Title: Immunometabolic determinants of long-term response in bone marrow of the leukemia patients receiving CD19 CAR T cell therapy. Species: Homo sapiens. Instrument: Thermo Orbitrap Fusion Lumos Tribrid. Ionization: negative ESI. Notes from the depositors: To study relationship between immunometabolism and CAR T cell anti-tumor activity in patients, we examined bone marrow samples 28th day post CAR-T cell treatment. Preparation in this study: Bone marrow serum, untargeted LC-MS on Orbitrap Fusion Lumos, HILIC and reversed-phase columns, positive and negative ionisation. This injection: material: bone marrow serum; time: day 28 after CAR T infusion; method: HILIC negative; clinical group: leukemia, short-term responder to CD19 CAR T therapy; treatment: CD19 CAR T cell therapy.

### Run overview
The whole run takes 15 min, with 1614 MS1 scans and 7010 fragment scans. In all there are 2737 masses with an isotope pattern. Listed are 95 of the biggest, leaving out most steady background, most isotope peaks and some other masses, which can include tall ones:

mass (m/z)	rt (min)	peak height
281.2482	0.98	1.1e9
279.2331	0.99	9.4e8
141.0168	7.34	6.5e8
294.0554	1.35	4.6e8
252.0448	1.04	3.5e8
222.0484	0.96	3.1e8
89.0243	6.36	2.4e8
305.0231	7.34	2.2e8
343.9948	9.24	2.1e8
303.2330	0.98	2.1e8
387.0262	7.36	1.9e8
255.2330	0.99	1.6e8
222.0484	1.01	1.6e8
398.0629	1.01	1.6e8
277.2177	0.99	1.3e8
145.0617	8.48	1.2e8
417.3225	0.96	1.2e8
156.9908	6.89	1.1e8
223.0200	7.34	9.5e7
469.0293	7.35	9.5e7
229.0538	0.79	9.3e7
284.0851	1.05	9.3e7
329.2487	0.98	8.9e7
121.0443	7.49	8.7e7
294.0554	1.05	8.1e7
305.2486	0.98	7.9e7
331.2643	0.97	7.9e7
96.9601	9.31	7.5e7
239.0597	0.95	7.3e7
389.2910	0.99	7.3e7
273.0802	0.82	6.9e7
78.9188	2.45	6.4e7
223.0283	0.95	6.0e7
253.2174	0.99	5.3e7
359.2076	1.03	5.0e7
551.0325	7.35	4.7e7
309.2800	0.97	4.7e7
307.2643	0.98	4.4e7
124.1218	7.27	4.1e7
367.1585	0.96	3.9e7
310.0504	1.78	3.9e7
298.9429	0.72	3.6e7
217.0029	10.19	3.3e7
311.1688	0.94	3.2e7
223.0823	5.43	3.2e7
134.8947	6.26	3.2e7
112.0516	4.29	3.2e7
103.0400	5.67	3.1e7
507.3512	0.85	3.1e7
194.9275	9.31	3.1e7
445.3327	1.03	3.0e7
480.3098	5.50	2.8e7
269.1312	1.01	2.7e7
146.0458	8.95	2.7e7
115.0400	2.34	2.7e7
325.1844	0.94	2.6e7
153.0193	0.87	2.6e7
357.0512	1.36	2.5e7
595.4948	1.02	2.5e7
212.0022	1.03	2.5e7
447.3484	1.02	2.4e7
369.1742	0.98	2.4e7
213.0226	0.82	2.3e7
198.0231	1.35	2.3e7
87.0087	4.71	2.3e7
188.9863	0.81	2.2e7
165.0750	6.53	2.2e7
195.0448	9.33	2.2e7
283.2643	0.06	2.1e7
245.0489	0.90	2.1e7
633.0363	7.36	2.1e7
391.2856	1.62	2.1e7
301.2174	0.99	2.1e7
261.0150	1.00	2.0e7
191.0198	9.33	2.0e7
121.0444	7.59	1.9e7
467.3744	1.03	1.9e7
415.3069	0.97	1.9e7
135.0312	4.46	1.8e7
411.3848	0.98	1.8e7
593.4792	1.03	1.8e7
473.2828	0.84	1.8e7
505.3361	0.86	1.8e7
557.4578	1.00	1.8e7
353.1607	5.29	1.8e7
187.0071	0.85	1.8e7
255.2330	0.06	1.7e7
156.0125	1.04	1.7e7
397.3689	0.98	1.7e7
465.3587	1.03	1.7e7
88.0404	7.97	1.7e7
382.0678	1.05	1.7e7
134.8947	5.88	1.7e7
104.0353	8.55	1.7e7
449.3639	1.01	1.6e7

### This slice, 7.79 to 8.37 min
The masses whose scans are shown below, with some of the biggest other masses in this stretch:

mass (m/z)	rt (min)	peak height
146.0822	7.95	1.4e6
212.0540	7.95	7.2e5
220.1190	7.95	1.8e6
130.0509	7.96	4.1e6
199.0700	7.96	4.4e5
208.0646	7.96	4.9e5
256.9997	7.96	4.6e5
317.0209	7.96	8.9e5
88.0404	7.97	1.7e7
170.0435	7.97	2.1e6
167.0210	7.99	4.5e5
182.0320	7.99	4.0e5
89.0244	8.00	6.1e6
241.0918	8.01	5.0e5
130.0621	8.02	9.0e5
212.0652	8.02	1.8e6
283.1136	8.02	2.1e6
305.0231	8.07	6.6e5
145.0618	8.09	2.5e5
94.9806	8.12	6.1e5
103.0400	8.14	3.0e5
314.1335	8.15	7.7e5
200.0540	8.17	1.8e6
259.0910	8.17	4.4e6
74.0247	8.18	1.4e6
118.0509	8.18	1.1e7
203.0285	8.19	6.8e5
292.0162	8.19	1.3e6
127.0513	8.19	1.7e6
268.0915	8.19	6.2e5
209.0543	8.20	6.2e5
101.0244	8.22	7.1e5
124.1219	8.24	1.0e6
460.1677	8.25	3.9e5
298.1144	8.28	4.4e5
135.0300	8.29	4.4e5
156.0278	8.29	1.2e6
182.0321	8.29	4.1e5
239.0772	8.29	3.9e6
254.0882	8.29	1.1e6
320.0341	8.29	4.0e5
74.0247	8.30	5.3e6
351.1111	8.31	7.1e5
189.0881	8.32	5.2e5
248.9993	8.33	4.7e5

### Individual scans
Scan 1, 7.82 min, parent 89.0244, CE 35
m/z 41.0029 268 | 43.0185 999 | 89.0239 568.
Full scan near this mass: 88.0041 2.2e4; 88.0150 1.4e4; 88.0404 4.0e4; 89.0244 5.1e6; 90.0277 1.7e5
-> Composition C3H5O3-; not identified further.
Peak assignments: 89.0239: precursor | 43.0185: C2H3O- loss of CH2O2 | 41.0029: C2HO- loss of CH4O2

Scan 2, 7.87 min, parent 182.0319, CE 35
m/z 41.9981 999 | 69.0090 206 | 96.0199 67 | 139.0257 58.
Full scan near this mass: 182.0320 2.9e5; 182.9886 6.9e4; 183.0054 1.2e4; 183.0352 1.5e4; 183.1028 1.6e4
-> Ion C5H4N5O3-, likely [M-H]- of C5H5N5O3; structure open.
Peak assignments: 139.0257: C4H3N4O2- loss of HNCO | 96.0199: C3H2N3O- loss of C2H2N2O2 | 69.0090: C2HN2O- | 41.9981: CNO-
Ranked candidates for C5H5N5O3 [M-H]-: 0.23 Spiroiminodihydantoin, NC1=NC2(NC(=O)NC2=O)C(=O)N1 | 0.12 5-amino-3,7-dihydropurine-2,6,8-trione, NC12NC(=O)N=C1NC(=O)NC2=O | 0.05 2-amino-4-hydroxy-1,9-dihydropurine-6,8-dione, NC1=NC2(O)NC(=O)N=C2C(=O)N1 | 0.60 something else

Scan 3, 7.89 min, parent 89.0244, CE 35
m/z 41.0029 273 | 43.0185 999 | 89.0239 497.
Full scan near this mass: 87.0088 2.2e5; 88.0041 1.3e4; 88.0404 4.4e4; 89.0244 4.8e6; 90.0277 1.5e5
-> Composition C3H5O3-; not identified further.
Peak assignments: 89.0239: precursor | 43.0185: C2H3O- loss of CH2O2 | 41.0029: C2HO- loss of CH4O2

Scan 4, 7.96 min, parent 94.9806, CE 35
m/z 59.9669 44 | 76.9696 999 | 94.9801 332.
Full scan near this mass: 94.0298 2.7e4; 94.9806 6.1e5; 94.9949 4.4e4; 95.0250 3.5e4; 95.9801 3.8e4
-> Likely inorganic or metal-containing ion. This scan alone may not settle the call.

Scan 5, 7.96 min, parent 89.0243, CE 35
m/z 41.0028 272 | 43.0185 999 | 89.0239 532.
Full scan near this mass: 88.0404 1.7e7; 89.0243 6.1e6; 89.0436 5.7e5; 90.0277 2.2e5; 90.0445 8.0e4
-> Composition C3H5O3-; not identified further.
Peak assignments: 89.0239: precursor | 43.0185: C2H3O- loss of CH2O2 | 41.0028: C2HO- loss of CH4O2

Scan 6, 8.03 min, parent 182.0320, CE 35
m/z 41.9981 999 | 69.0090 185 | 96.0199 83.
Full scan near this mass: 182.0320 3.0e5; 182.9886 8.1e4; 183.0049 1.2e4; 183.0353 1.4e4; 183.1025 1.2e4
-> Ion C5H4N5O3-, likely [M-H]- of C5H5N5O3; structure open.
Peak assignments: 96.0199: C3H2N3O- loss of C2H2N2O2 | 69.0090: C2HN2O- | 41.9981: CNO-
Ranked candidates for C5H5N5O3 [M-H]-: 0.23 Spiroiminodihydantoin, NC1=NC2(NC(=O)NC2=O)C(=O)N1 | 0.12 5-amino-3,7-dihydropurine-2,6,8-trione, NC12NC(=O)N=C1NC(=O)NC2=O | 0.05 2-amino-4-hydroxy-1,9-dihydropurine-6,8-dione, NC1=NC2(O)NC(=O)N=C2C(=O)N1 | 0.60 something else

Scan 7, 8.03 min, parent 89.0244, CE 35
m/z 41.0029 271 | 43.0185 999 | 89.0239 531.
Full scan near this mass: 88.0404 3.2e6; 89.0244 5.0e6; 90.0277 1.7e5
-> Composition C3H5O3-; not identified further.
Peak assignments: 89.0239: precursor | 43.0185: C2H3O- loss of CH2O2 | 41.0029: C2HO- loss of CH4O2

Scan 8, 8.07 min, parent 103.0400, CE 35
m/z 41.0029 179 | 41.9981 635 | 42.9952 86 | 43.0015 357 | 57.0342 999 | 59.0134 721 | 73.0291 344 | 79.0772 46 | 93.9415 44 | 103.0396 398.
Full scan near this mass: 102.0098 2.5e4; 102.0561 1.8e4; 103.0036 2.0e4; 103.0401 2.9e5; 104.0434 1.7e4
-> Composition C4H7O3-; not identified further.
Peak assignments: 103.0396: precursor | 73.0291: C3H5O2- loss of CH2O | 59.0134: C2H3O2- loss of C2H4O | 57.0342: C3H5O- loss of CH2O2 | 41.0029: C2HO- loss of C2H6O2

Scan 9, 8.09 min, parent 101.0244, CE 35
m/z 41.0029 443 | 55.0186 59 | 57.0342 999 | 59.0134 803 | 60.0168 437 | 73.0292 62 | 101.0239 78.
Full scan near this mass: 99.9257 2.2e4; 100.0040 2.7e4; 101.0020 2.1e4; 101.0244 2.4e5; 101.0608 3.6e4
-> Composition C4H5O3-; not identified further. May be an in-source fragment.
Peak assignments: 101.0239: precursor | 73.0292: C3H5O2- loss of CO | 59.0134: C2H3O2- loss of C2H2O | 57.0342: C3H5O- loss of CO2 | 55.0186: C3H3O- loss of CH2O2 | 41.0029: C2HO- loss of C2H4O2

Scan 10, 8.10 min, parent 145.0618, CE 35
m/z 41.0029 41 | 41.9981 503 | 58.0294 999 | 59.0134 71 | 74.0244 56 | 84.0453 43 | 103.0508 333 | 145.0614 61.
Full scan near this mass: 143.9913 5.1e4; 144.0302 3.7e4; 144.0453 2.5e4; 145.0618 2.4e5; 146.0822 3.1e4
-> [M-H]- of C5H10N2O3; best candidate, uncertain: CC(=O)NCC(N)C(=O)O. Class: Carboxylic acids and derivatives.
Peak assignments: 145.0614: precursor | 103.0508: C3H7N2O2- loss of C2H2O | 84.0453: C4H6NO- loss of CH3NO2 | 74.0244: C2H4NO2- loss of C3H5NO | 59.0134: C2H3O2- loss of C3H6N2O | 58.0294: C2H4NO- loss of C3H5NO2 | 41.9981: CNO- | 41.0029: C2HO-
Ranked candidates for C5H10N2O3 [M-H]-: 0.63 CC(=O)NCC(N)C(=O)O | 0.13 2-acetamido-3-aminopropanoic acid, CC(=O)NC(CN)C(=O)O | 0.24 something else

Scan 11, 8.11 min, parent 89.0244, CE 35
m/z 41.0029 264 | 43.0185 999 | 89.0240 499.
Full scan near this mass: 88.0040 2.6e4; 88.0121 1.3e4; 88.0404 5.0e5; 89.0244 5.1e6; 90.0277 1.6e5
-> Composition C3H5O3-; not identified further.
Peak assignments: 89.0240: precursor | 43.0185: C2H3O- loss of CH2O2 | 41.0029: C2HO- loss of CH4O2

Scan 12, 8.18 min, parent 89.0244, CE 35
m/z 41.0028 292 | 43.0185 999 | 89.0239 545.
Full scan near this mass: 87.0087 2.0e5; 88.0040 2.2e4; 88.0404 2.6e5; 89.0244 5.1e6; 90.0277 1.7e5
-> Composition C3H5O3-; not identified further.
Peak assignments: 89.0239: precursor | 43.0185: C2H3O- loss of CH2O2 | 41.0028: C2HO- loss of CH4O2

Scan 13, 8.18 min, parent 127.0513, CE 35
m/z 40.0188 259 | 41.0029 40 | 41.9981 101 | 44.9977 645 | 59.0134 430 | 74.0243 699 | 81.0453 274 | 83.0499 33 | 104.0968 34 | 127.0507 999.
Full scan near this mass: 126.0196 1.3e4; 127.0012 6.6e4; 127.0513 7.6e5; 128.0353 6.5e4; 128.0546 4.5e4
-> Composition C5H7N2O2-; not identified further.
Peak assignments: 127.0507: precursor | 81.0453: C4H5N2- loss of CH2O2 | 74.0243: C2H4NO2- loss of C3H3N | 59.0134: C2H3O2- loss of C3H4N2 | 44.9977: CHO2- loss of C4H6N2 | 41.9981: CNO- loss of C4H7NO | 41.0029: C2HO- loss of C3H6N2O | 40.0188: C2H2N- loss of C3H5NO2

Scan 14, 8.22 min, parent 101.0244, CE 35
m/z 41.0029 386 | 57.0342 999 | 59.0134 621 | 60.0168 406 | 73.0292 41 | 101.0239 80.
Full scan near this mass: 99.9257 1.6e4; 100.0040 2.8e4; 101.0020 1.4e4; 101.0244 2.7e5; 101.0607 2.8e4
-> Composition C4H5O3-; not identified further.
Peak assignments: 101.0239: precursor | 73.0292: C3H5O2- loss of CO | 59.0134: C2H3O2- loss of C2H2O | 57.0342: C3H5O- loss of CO2 | 41.0029: C2HO- loss of C2H4O2

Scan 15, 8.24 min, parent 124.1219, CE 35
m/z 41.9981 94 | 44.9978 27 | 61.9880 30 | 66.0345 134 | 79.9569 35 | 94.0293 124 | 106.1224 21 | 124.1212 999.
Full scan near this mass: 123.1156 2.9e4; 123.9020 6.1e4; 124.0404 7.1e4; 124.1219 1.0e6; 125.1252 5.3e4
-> Unknown.

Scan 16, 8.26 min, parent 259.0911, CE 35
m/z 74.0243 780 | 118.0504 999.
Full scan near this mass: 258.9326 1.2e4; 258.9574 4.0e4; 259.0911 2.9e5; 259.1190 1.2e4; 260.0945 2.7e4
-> By mass alone: 118.0504 C4H8NO3-, 74.0243 C2H4NO2-.

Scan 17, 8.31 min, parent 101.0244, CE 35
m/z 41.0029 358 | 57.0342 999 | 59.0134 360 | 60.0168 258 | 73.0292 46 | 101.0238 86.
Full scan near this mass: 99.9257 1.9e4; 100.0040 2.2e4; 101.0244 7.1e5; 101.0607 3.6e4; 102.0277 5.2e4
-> Composition C4H5O3-; not identified further.
Peak assignments: 101.0238: precursor | 73.0292: C3H5O2- loss of CO | 59.0134: C2H3O2- loss of C2H2O | 57.0342: C3H5O- loss of CO2 | 41.0029: C2HO- loss of C2H4O2

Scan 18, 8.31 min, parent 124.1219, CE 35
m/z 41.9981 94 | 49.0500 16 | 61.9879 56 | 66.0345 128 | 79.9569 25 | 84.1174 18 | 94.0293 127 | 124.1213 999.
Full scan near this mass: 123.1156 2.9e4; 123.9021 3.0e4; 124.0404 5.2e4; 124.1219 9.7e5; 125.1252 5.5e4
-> No annotation.

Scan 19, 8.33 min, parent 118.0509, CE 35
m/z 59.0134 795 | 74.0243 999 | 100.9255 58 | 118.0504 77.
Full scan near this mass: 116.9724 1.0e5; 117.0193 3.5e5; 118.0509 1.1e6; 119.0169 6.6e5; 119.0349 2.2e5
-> Composition C4H8NO3-; not identified further.
Peak assignments: 118.0504: precursor | 74.0243: C2H4NO2- loss of C2H4O | 59.0134: C2H3O2- loss of C2H5NO

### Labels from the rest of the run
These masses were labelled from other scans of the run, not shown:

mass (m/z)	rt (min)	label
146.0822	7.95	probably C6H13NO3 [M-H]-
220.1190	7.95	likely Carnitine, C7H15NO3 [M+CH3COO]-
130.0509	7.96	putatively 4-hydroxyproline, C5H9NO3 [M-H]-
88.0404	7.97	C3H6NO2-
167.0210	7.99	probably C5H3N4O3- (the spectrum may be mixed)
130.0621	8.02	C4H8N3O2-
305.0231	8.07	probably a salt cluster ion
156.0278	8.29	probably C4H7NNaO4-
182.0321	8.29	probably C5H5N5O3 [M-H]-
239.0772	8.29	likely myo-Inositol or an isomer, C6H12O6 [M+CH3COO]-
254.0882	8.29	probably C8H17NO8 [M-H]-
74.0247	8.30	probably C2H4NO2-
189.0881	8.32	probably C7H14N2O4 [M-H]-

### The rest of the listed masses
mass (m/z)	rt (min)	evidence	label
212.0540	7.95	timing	probably [M-H+CH3COONa]- of the molecule that gives 130.0509 (putatively 4-hydroxyproline)
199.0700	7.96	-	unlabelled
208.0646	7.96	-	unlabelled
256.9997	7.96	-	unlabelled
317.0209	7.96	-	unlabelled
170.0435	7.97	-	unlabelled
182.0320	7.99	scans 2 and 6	probably C5H5N5O3 [M-H]-
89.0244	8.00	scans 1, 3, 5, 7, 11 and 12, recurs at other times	C3H5O3- (perhaps background, or a peak's tail)
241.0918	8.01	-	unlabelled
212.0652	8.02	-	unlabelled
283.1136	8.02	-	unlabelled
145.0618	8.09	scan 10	tentatively CC(=O)NCC(N)C(=O)O, C5H10N2O3 [M-H]-
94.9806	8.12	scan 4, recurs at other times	probably an inorganic or metal-containing ion (perhaps background, or a peak's tail)
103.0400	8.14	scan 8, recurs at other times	C4H7O3- (perhaps background, or a peak's tail)
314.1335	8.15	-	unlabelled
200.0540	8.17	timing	probably [M-H+CH3COONa]- of the molecule that gives 118.0509 (C4H9NO3)
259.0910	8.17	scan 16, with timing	probably [2M+Na-2H]- of the molecule that gives 118.0509 (C4H9NO3)
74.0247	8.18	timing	probably an in-source fragment of the molecule that gives 118.0509 (C4H9NO3)
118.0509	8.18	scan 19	C4H8NO3-, which with 200.0540, 259.0910 and 74.0247 fits [M-H]- of C4H9NO3
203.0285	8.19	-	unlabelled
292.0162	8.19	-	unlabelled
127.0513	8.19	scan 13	C5H7N2O2-
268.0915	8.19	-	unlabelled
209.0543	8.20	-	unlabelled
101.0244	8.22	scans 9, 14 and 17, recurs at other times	C4H5O3- (perhaps background, or a peak's tail)
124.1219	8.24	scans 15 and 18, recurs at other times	unlabelled (perhaps background, or a peak's tail)
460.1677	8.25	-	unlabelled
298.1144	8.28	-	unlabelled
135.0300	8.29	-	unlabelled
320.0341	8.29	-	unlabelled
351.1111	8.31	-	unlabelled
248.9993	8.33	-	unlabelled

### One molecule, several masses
- At 7.96 min, 2 masses probably come from one molecule, putatively 4-hydroxyproline (C5H9NO3): 130.0509 [M-H]- and 212.0540 [M-H+CH3COONa]-.
- At 8.18 min, 4 masses probably come from one molecule, C4H9NO3: 118.0509 [M-H]-, 200.0540 [M-H+CH3COONa]-, 259.0910 [2M+Na-2H]- and 74.0247 fragment.